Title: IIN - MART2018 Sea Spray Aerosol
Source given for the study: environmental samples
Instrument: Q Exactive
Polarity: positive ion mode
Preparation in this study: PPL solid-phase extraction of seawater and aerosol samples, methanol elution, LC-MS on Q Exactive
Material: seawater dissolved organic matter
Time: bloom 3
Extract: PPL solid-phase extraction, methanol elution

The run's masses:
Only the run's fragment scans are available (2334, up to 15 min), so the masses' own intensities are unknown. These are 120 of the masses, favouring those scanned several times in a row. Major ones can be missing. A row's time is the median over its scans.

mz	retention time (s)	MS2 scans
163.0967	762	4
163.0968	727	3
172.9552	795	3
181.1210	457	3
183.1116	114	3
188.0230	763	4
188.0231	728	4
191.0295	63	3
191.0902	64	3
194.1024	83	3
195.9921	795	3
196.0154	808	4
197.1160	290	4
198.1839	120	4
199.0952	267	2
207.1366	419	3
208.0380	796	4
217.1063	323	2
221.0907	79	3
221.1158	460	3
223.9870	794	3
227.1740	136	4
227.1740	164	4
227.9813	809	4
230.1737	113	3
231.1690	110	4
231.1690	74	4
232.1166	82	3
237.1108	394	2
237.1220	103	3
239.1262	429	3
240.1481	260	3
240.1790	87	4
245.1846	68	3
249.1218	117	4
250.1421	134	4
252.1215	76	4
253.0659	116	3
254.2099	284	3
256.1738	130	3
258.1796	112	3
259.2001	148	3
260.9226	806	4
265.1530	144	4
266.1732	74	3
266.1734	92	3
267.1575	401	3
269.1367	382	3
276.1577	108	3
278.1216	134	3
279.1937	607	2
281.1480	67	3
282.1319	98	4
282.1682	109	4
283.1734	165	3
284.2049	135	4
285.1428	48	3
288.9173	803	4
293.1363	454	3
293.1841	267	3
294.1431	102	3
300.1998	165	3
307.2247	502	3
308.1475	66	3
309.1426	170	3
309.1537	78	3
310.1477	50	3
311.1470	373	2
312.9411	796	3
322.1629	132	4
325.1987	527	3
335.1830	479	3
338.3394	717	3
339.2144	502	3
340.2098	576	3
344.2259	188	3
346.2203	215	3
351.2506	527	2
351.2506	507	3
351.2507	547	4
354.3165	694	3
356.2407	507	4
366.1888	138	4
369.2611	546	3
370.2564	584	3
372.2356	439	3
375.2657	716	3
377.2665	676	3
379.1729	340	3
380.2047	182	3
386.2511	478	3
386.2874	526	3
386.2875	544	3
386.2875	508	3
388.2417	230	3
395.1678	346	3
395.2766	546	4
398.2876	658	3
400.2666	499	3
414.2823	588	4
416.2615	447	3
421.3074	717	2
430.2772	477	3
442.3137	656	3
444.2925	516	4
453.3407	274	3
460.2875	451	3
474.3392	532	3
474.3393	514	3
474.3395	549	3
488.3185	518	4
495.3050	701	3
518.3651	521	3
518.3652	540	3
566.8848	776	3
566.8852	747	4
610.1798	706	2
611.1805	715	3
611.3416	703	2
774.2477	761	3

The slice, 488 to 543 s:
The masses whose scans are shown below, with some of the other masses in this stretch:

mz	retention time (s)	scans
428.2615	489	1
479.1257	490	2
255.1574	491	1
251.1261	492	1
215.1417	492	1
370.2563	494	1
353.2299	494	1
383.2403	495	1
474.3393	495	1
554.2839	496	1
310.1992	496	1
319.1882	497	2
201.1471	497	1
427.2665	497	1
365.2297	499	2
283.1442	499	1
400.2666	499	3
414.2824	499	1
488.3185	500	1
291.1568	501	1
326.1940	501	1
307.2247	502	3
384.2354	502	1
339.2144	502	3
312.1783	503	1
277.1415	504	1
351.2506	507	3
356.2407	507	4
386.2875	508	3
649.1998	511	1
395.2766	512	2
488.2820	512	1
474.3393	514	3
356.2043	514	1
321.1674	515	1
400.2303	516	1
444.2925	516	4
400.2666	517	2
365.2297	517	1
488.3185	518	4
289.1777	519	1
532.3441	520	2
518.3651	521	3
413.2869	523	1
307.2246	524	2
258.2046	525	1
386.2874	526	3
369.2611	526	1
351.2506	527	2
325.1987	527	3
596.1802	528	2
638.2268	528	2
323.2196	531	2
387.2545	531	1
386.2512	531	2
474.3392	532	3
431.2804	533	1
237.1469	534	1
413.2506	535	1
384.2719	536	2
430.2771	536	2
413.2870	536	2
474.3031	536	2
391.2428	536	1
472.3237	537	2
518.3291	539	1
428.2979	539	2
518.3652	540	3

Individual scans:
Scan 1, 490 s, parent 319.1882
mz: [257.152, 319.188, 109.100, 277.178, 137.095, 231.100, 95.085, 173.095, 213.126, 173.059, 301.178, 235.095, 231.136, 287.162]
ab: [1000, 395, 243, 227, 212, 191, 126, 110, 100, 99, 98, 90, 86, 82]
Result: Ion formula C19H27O4+; adduct and structure open. Estimated probability 1.00.
Peak assignments: 319.188: precursor; 301.178: C19H25O3+ (H2O lost); 287.162: C18H23O3+ (CH4O lost); 277.178: C17H25O3+ (C2H2O lost); 257.152: C17H21O2+ (C2H6O2 lost); 235.095: C13H15O4+ (C6H12 lost); 231.136: C15H19O2+ (C4H8O2 lost); 231.100: C14H15O3+ (C5H12O lost); 213.126: C15H17O+; 173.095: C12H13O+; 173.059: C11H9O2+; 137.095: C9H13O+; 109.100: C8H13+; 95.085: C7H11+

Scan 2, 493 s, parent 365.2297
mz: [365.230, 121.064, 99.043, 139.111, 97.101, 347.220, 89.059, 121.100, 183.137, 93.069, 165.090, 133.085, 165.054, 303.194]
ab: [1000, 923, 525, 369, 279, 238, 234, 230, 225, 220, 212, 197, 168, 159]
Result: Ion formula C21H33O5+; adduct and structure open. Estimated probability 0.99.
Peak assignments: 365.230: precursor; 347.220: C21H31O4+ (H2O lost); 303.194: C19H27O3+ (C2H6O2 lost); 183.137: C11H19O2+; 165.090: C10H13O2+; 165.054: C9H9O3+; 139.111: C9H15O+; 121.100: C9H13+; 121.064: C8H9O+; 99.043: C5H7O2+; 97.101: C7H13+; 93.069: C7H9+

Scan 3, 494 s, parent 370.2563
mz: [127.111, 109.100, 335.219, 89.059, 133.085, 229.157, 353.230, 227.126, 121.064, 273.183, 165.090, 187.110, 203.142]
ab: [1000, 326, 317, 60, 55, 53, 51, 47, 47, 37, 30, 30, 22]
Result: Ion formula C20H36NO5+; adduct and structure open. Estimated probability 1.00.
Peak assignments: 353.230: C20H33O5+ (NH3 lost); 335.219: C20H31O4+ (H2O + NH3 lost); 227.126: C12H19O4+; 127.111: C8H15O+; 121.064: C8H9O+; 109.100: C8H13+

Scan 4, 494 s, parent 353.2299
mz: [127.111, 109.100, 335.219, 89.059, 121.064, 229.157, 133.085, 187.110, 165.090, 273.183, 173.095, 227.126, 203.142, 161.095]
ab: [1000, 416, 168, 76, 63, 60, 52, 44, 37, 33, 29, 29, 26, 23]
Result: Ion formula C20H33O5+; adduct and structure open. Estimated probability 1.00.
Peak assignments: 335.219: C20H31O4+ (H2O lost); 187.110: C13H15O+; 127.111: C8H15O+; 121.064: C8H9O+; 109.100: C8H13+

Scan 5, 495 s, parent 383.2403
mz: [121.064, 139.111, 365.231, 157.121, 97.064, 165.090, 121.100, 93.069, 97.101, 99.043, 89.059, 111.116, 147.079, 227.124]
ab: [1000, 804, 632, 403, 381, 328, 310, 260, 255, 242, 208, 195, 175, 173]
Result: Ion formula C21H35O6+; adduct and structure open. Estimated probability 0.98.
Peak assignments: 365.231: C21H33O5+ (H2O lost); 165.090: C10H13O2+; 157.121: C9H17O2+; 147.079: C10H11O+; 139.111: C9H15O+; 121.100: C9H13+; 121.064: C8H9O+; 111.116: C8H15+; 99.043: C5H7O2+; 97.101: C7H13+; 97.064: C6H9O+; 93.069: C7H9+

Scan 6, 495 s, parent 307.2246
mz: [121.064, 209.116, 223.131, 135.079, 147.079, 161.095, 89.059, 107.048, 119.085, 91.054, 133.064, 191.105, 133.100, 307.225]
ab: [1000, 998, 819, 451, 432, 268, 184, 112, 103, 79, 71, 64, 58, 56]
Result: Ion formula C19H31O3+; adduct and structure open. Estimated probability 1.00.
Peak assignments: 307.225: precursor; 223.131: C13H19O3+ (C6H12 lost); 209.116: C12H17O3+ (C7H14 lost); 191.105: C12H15O2+; 161.095: C11H13O+; 147.079: C10H11O+; 135.079: C9H11O+; 133.100: C10H13+; 133.064: C9H9O+; 121.064: C8H9O+; 119.085: C9H11+; 107.048: C7H7O+; 91.054: C7H7+

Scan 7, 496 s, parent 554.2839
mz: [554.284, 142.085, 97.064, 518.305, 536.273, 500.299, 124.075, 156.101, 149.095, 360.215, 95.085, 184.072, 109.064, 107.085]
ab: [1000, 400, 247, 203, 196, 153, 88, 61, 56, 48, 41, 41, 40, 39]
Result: Mass differences fit H2O to 536.273. By mass alone: 156.101 C8H14NO2+, 149.095 C10H13O+, 142.085 C7H12NO2+, 124.075 C7H10NO+, 109.064 C7H9O+, 107.085 C8H11+, 97.064 C6H9O+, 95.085 C7H11+.

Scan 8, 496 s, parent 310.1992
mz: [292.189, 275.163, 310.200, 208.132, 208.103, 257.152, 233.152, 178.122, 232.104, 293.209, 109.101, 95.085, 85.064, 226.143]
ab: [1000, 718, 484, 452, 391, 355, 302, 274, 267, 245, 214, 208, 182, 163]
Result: Ion formula C17H28NO4+; adduct and structure open. Estimated probability 0.99.
Peak assignments: 310.200: precursor; 292.189: C17H26NO3+ (H2O lost); 275.163: C17H23O3+ (H2O + NH3 lost); 257.152: C17H21O2+ (2 H2O + NH3 lost); 233.152: C15H21O2+ (C2H7NO2 lost); 226.143: C12H20NO3+ (C5H8O lost); 208.132: C12H18NO2+; 178.122: C11H16NO+; 109.101: C8H13+; 95.085: C7H11+; 85.064: C5H9O+

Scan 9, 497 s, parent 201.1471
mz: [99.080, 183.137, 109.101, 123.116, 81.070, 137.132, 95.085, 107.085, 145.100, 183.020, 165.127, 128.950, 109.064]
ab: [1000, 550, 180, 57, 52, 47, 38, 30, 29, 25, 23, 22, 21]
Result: C11H21O3+; most likely C11H20O3 as [M+H]+. No structure assigned. Estimated probability 0.93.
Peak assignments: 183.137: C11H19O2+ (H2O lost); 137.132: C10H17+ (CH2O2 + H2O lost); 123.116: C9H15+ (C2H6O3 lost); 109.101: C8H13+ (C3H8O3 lost); 99.080: C6H11O+; 81.070: C6H9+

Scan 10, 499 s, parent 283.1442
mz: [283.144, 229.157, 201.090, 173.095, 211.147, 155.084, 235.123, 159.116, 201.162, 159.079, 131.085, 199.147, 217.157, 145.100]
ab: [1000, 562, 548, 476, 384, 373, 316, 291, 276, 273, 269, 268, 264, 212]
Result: Best ion formula, uncertain: C16H24ClO2+. Estimated probability 0.59.
Peak assignments: 283.144: precursor; 235.123: C15H20Cl+ (CH4O2 lost); 229.157: C16H21O+; 217.157: C15H21O+ (CH3ClO lost); 211.147: C16H19+; 201.162: C15H21+ (CH3ClO2 lost); 199.147: C15H19+; 159.116: C12H15+; 155.084: C12H11+; 145.100: C11H13+; 131.085: C10H11+

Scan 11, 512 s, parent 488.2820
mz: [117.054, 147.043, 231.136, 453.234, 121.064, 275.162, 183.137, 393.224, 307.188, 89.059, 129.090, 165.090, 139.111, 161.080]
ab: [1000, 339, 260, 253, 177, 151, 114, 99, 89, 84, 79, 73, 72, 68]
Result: Best ion formula, uncertain: C24H42NO9+. Estimated probability 0.56.
Peak assignments: 393.224: C22H33O6+; 307.188: C18H27O4+; 231.136: C15H19O2+; 183.137: C11H19O2+; 165.090: C10H13O2+; 161.080: C7H13O4+; 147.043: C9H7O2+; 139.111: C9H15O+; 129.090: C7H13O2+; 121.064: C8H9O+; 117.054: C5H9O3+; 89.059: C4H9O2+

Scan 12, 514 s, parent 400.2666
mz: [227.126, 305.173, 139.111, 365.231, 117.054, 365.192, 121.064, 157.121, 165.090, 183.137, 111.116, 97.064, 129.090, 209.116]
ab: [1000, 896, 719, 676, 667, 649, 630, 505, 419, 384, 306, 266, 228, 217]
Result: C21H38NO6+; most likely C21H34O6 as [M+NH4]+. No structure assigned. Estimated probability 0.79.
Peak assignments: 365.231: C21H33O5+ (H2O + NH3 lost); 305.173: C18H25O4+; 227.126: C12H19O4+; 209.116: C12H17O3+; 183.137: C11H19O2+; 165.090: C10H13O2+; 157.121: C9H17O2+; 139.111: C9H15O+; 129.090: C7H13O2+; 121.064: C8H9O+; 117.054: C5H9O3+; 111.116: C8H15+; 97.064: C6H9O+

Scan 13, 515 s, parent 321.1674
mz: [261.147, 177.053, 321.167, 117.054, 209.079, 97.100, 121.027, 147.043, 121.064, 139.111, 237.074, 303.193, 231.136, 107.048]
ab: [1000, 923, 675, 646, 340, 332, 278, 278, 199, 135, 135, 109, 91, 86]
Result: Best ion formula, uncertain: C18H25O5+. Estimated probability 0.84.
Peak assignments: 321.167: precursor; 261.147: C16H21O3+ (C2H4O2 lost); 237.074: C12H13O5+ (C6H12 lost); 231.136: C15H19O2+ (C3H6O3 lost); 209.079: C11H13O4+; 177.053: C10H9O3+; 147.043: C9H7O2+; 139.111: C9H15O+; 121.064: C8H9O+; 121.027: C7H5O2+; 117.054: C5H9O3+; 107.048: C7H7O+; 97.100: C7H13+

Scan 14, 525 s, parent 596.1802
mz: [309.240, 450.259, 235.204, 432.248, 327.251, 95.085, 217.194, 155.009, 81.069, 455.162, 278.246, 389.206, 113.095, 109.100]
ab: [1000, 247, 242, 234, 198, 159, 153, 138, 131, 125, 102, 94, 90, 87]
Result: Mass differences fit C2H8NO4P to 455.162. By mass alone: 113.095 C7H13O+, 109.100 C8H13+, 95.085 C7H11+, 81.069 C6H9+.

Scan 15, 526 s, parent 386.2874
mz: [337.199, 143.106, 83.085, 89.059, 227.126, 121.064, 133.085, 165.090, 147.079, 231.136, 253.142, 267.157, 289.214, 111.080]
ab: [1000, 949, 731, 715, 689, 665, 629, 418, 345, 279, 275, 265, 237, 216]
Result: C21H40NO5+; most likely C21H36O5 as [M+NH4]+. No structure assigned. Estimated probability 0.99.
Peak assignments: 289.214: C19H29O2+; 227.126: C12H19O4+; 165.090: C10H13O2+; 147.079: C10H11O+; 143.106: C8H15O2+; 121.064: C8H9O+; 111.080: C7H11O+; 83.085: C6H11+

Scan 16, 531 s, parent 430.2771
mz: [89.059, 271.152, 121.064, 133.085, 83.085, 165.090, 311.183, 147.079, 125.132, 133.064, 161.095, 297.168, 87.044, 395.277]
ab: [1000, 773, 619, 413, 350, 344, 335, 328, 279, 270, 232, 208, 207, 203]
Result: C22H40NO7+; most likely C22H36O7 as [M+NH4]+. No structure assigned. Estimated probability 0.87.
Peak assignments: 311.183: C17H27O5+; 297.168: C16H25O5+; 271.152: C14H23O5+; 165.090: C10H13O2+; 161.095: C11H13O+; 147.079: C10H11O+; 133.085: C6H13O3+; 133.064: C9H9O+; 125.132: C9H17+; 121.064: C8H9O+; 89.059: C4H9O2+; 87.044: C4H7O2+; 83.085: C6H11+

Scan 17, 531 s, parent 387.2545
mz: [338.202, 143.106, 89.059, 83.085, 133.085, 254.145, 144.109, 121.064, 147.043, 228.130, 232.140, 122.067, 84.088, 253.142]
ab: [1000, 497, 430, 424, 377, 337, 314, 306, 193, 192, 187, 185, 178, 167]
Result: By mass alone: 143.106 C8H15O2+, 133.085 C6H13O3+, 121.064 C8H9O+, 89.059 C4H9O2+, 83.085 C6H11+. Commonly read as 133.085 (polyethylene glycol unit), 89.059 (polyethylene glycol unit), though other structures fit.

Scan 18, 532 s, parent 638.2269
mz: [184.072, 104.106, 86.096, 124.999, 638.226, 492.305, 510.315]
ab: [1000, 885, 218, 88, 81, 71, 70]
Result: By mass alone: 104.106 C5H14NO+, 86.096 C5H12N+. Commonly read as 104.106 (choline), though other structures fit.

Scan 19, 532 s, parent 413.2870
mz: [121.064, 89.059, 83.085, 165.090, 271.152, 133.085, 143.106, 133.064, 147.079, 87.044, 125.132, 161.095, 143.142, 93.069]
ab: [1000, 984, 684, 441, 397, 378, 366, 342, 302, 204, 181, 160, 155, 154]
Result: C23H41O6+; most likely C23H40O6 as [M+H]+. No structure assigned. Estimated probability 0.98.
Peak assignments: 271.152: C14H23O5+; 165.090: C10H13O2+; 161.095: C11H13O+; 147.079: C10H11O+; 143.142: C9H19O+; 143.106: C8H15O2+; 133.064: C9H9O+; 125.132: C9H17+; 121.064: C8H9O+; 93.069: C7H9+; 87.044: C4H7O2+; 83.085: C6H11+

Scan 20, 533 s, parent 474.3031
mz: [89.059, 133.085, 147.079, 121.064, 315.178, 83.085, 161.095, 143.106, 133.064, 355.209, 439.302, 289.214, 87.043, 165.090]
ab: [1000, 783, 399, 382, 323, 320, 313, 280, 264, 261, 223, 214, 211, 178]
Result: Formula candidates: C24H44NO8+ 0.80. The first would be C24H40O8 as [M+NH4]+. Under C24H44NO8+: fragment formulas: 355.209 C19H31O6+, 315.178 C16H27O6+, 165.090 C10H13O2+, 161.095 C11H13O+, 147.079 C10H11O+, 143.106 C8H15O2+, 133.085 C6H13O3+, 133.064 C9H9O+, 121.064 C8H9O+, 89.059 C4H9O2+, 87.043 C4H7O2+, 83.085 C6H11+.

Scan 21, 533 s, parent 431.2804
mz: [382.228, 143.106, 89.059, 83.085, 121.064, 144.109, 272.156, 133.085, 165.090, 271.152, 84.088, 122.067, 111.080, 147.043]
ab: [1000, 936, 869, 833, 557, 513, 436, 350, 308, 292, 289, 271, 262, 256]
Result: C22H40NO7+; most likely C22H36O7 as [M+NH4]+. No structure assigned. What was isolated is the M+1 isotope of that ion. Estimated probability 0.81.

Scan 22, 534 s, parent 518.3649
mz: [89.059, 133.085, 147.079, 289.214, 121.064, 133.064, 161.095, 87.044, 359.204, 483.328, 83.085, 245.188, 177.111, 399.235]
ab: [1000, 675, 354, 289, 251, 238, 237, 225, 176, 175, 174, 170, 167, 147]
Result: C27H52NO8+; most likely C27H48O8 as [M+NH4]+. No structure assigned. Estimated probability 0.98.
Peak assignments: 483.328: C27H47O7+ (H2O + NH3 lost); 359.204: C18H31O7+; 245.188: C17H25O+; 161.095: C11H13O+; 147.079: C10H11O+; 133.064: C9H9O+; 121.064: C8H9O+; 87.044: C4H7O2+; 83.085: C6H11+

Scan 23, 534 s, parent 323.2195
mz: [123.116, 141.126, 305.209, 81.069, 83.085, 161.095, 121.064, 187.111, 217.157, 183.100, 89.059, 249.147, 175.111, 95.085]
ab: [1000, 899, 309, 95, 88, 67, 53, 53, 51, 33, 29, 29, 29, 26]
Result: Ion formula C19H31O4+; adduct and structure open. Estimated probability 0.99.
Peak assignments: 305.209: C19H29O3+ (H2O lost); 217.157: C15H21O+; 161.095: C11H13O+; 141.126: C9H17O+; 123.116: C9H15+; 121.064: C8H9O+; 83.085: C6H11+; 81.069: C6H9+

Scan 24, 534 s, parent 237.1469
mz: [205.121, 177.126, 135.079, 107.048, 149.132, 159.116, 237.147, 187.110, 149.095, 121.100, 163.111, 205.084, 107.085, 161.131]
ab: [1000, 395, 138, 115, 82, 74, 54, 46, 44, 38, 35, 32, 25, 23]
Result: C14H21O3+; most likely C14H20O3 as [M+H]+. No structure assigned. Estimated probability 0.89.
Peak assignments: 237.147: precursor; 205.121: C13H17O2+ (CH4O lost); 187.110: C13H15O+; 177.126: C12H17O+ (C2H4O2 lost); 159.116: C12H15+ (C2H6O3 lost); 149.132: C11H17+ (C3H4O3 lost); 149.095: C10H13O+ (C4H8O2 lost); 135.079: C9H11O+; 107.048: C7H7O+

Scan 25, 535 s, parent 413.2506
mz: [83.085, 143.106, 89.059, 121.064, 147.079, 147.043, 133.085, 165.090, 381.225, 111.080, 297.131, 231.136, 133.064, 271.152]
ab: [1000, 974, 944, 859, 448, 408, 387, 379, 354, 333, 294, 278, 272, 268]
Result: Elutes with scan 16, and the two masses fit one molecule, C22H36O7, as [M+NH4]+ there and [M+H]+ here. The ion is then C22H37O7+.
Peak assignments: 381.225: C21H33O6+ (CH4O lost); 297.131: C15H21O6+; 271.152: C14H23O5+; 165.090: C10H13O2+; 147.079: C10H11O+; 147.043: C9H7O2+; 143.106: C8H15O2+; 133.085: C6H13O3+; 133.064: C9H9O+; 121.064: C8H9O+; 111.080: C7H11O+; 89.059: C4H9O2+; 83.085: C6H11+

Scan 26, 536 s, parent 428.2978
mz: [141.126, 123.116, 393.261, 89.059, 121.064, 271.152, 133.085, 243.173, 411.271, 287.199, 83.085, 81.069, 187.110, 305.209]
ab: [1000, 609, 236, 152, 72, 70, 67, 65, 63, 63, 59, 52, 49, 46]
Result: C23H42NO6+; most likely C23H38O6 as [M+NH4]+. No structure assigned. Estimated probability 1.00.
Peak assignments: 411.271: C23H39O6+ (NH3 lost); 393.261: C23H37O5+ (H2O + NH3 lost); 271.152: C14H23O5+; 187.110: C13H15O+; 141.126: C9H17O+; 123.116: C9H15+; 121.064: C8H9O+; 83.085: C6H11+; 81.069: C6H9+

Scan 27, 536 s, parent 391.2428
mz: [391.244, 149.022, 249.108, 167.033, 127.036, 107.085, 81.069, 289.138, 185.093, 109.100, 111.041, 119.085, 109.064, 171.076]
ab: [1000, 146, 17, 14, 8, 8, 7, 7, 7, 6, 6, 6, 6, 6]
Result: Best ion formula, uncertain: C21H36NaO5+. Estimated probability 0.72.
Peak assignments: 391.244: precursor; 249.108: C12H18NaO4+; 185.093: C11H14NaO+; 167.033: C8H7O4+; 149.022: C8H5O3+; 127.036: C4H8NaO3+; 119.085: C9H11+; 111.041: C4H8NaO2+; 109.100: C8H13+; 109.064: C7H9O+; 107.085: C8H11+; 81.069: C6H9+

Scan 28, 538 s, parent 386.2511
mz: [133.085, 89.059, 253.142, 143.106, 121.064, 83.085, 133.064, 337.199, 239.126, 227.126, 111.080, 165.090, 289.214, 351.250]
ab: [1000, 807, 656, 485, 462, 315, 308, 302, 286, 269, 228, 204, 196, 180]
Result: C20H36NO6+; most likely C20H32O6 as [M+NH4]+. No structure assigned. Estimated probability 0.99.
Peak assignments: 337.199: C19H29O5+; 289.214: C19H29O2+; 253.142: C14H21O4+; 239.126: C13H19O4+; 227.126: C12H19O4+; 165.090: C10H13O2+; 143.106: C8H15O2+; 133.085: C6H13O3+; 133.064: C9H9O+; 121.064: C8H9O+; 111.080: C7H11O+; 89.059: C4H9O2+; 83.085: C6H11+

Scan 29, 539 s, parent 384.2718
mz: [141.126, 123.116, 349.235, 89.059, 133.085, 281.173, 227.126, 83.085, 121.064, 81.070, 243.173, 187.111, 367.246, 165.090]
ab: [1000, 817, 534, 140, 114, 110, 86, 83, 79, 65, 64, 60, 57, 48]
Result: Ion formula C21H38NO5+; adduct and structure open. Estimated probability 1.00.
Peak assignments: 367.246: C21H35O5+ (NH3 lost); 349.235: C21H33O4+ (H2O + NH3 lost); 281.173: C16H25O4+; 227.126: C12H19O4+; 187.111: C13H15O+; 165.090: C10H13O2+; 141.126: C9H17O+; 123.116: C9H15+; 121.064: C8H9O+; 83.085: C6H11+; 81.070: C6H9+

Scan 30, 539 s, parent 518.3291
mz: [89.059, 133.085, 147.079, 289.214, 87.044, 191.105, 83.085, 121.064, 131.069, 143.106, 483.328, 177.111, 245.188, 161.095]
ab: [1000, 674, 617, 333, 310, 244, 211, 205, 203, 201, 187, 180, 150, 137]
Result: Best ion formula, uncertain: C26H48NO9+. Estimated probability 0.68.
Peak assignments: 245.188: C17H25O+; 191.105: C12H15O2+; 177.111: C8H17O4+; 161.095: C11H13O+; 147.079: C10H11O+; 143.106: C8H15O2+; 133.085: C6H13O3+; 131.069: C6H11O3+; 121.064: C8H9O+; 89.059: C4H9O2+; 87.044: C4H7O2+; 83.085: C6H11+

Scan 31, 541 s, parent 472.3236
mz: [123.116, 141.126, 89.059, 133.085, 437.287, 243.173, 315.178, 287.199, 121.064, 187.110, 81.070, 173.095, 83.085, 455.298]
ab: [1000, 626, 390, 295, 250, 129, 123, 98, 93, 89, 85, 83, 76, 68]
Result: C25H46NO7+; most likely C25H42O7 as [M+NH4]+. No structure assigned. Estimated probability 1.00.
Peak assignments: 455.298: C25H43O7+ (NH3 lost); 437.287: C25H41O6+ (H2O + NH3 lost); 315.178: C16H27O6+; 243.173: C17H23O+; 187.110: C13H15O+; 173.095: C12H13O+; 141.126: C9H17O+; 123.116: C9H15+; 121.064: C8H9O+; 83.085: C6H11+; 81.070: C6H9+

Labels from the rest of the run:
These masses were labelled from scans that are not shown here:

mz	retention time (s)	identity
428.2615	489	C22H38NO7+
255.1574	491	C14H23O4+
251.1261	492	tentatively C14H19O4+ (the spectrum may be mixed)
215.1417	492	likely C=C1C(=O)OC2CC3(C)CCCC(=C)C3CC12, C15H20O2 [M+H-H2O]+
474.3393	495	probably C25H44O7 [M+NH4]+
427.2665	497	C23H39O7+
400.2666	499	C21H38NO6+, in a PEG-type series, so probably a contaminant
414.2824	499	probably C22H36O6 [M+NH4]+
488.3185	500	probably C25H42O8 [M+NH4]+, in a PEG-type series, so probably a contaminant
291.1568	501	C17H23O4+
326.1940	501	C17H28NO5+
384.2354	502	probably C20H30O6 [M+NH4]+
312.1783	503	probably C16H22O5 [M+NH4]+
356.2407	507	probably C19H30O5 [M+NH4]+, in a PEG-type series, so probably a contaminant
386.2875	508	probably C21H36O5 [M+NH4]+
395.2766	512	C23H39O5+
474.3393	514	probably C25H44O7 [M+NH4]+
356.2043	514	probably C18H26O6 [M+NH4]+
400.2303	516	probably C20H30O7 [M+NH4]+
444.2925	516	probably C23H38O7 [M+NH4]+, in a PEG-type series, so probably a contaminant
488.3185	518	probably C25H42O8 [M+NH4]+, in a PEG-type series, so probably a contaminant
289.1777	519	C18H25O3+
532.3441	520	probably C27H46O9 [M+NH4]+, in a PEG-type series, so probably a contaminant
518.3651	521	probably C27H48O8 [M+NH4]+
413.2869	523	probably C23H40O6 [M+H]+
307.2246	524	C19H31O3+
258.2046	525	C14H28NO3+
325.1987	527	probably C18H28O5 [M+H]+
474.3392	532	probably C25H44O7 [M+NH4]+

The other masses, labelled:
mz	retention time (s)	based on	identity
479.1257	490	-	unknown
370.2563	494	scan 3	C20H36NO5+
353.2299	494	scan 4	C20H33O5+
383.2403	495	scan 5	C21H35O6+
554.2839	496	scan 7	unknown
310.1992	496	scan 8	C17H28NO4+
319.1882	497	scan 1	C19H27O4+
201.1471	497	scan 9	probably C11H20O3 [M+H]+
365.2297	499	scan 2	C21H33O5+
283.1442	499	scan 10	tentatively C16H24ClO2+
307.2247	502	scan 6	C19H31O3+
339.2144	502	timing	probably [M+H]+ of the molecule that gives 356.2407 (C19H30O5), in a PEG-type series, so probably a contaminant
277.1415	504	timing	probably [M+H-H2O]+ of the molecule that gives 312.1783 (C16H22O5)
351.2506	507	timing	probably [M+H-H2O]+ of the molecule that gives 386.2875 (C21H36O5)
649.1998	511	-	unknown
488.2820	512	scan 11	tentatively C24H42NO9+
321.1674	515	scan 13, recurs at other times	tentatively C18H25O5+ (perhaps background, or a peak's tail)
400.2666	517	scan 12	probably C21H34O6 [M+NH4]+, in a PEG-type series, so probably a contaminant
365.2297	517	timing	probably [M+H-H2O]+ of the molecule that gives 400.2666 (C21H34O6), in a PEG-type series, so probably a contaminant
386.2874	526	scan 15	probably C21H36O5 [M+NH4]+
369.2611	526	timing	probably [M+H]+ of the molecule that gives 386.2874 (C21H36O5)
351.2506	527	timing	probably [M+H-H2O]+ of the molecule that gives 386.2874 (C21H36O5)
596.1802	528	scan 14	unknown
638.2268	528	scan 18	unknown
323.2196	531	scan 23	C19H31O4+
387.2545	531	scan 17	unknown
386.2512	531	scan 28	probably C20H32O6 [M+NH4]+, in a PEG-type series, so probably a contaminant
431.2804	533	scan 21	perhaps an isotope peak of C22H40NO7+
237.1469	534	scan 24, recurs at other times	probably C14H20O3 [M+H]+ (perhaps background, or a peak's tail)
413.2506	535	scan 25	probably C22H36O7 [M+H]+
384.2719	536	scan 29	C21H38NO5+
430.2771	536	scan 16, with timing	probably [M+NH4]+ of the molecule that gives 413.2506 (C22H36O7)
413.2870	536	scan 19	probably C23H40O6 [M+H]+
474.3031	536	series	likely an ethoxylated polymer, in a series 44.026 Da apart in neutral mass
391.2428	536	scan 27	tentatively C21H36NaO5+
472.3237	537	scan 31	probably C25H42O7 [M+NH4]+
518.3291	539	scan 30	tentatively C26H48NO9+, in a PEG-type series, so probably a contaminant
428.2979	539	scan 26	probably C23H38O6 [M+NH4]+
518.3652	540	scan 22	probably C27H48O8 [M+NH4]+

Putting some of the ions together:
- At 503 s, 2 masses probably come from one molecule, C16H22O5: 312.1783 [M+NH4]+ and 277.1415 [M+H-H2O]+.
- At 507 s, 2 masses probably come from one molecule, C19H30O5, in a PEG-type series, so probably a contaminant: 356.2407 [M+NH4]+ and 339.2144 [M+H]+.
- At 508 s, 2 masses probably come from one molecule, C21H36O5: 386.2875 [M+NH4]+ and 351.2506 [M+H-H2O]+.
- At 517 s, 2 masses probably come from one molecule, C21H34O6, in a PEG-type series, so probably a contaminant: 400.2666 [M+NH4]+ and 365.2297 [M+H-H2O]+.
- At 526 s, 3 masses probably come from one molecule, C21H36O5: 386.2874 [M+NH4]+, 369.2611 [M+H]+ and 351.2506 [M+H-H2O]+.
- At 535 s, 2 masses probably come from one molecule, C22H36O7: 413.2506 [M+H]+ and 430.2771 [M+NH4]+.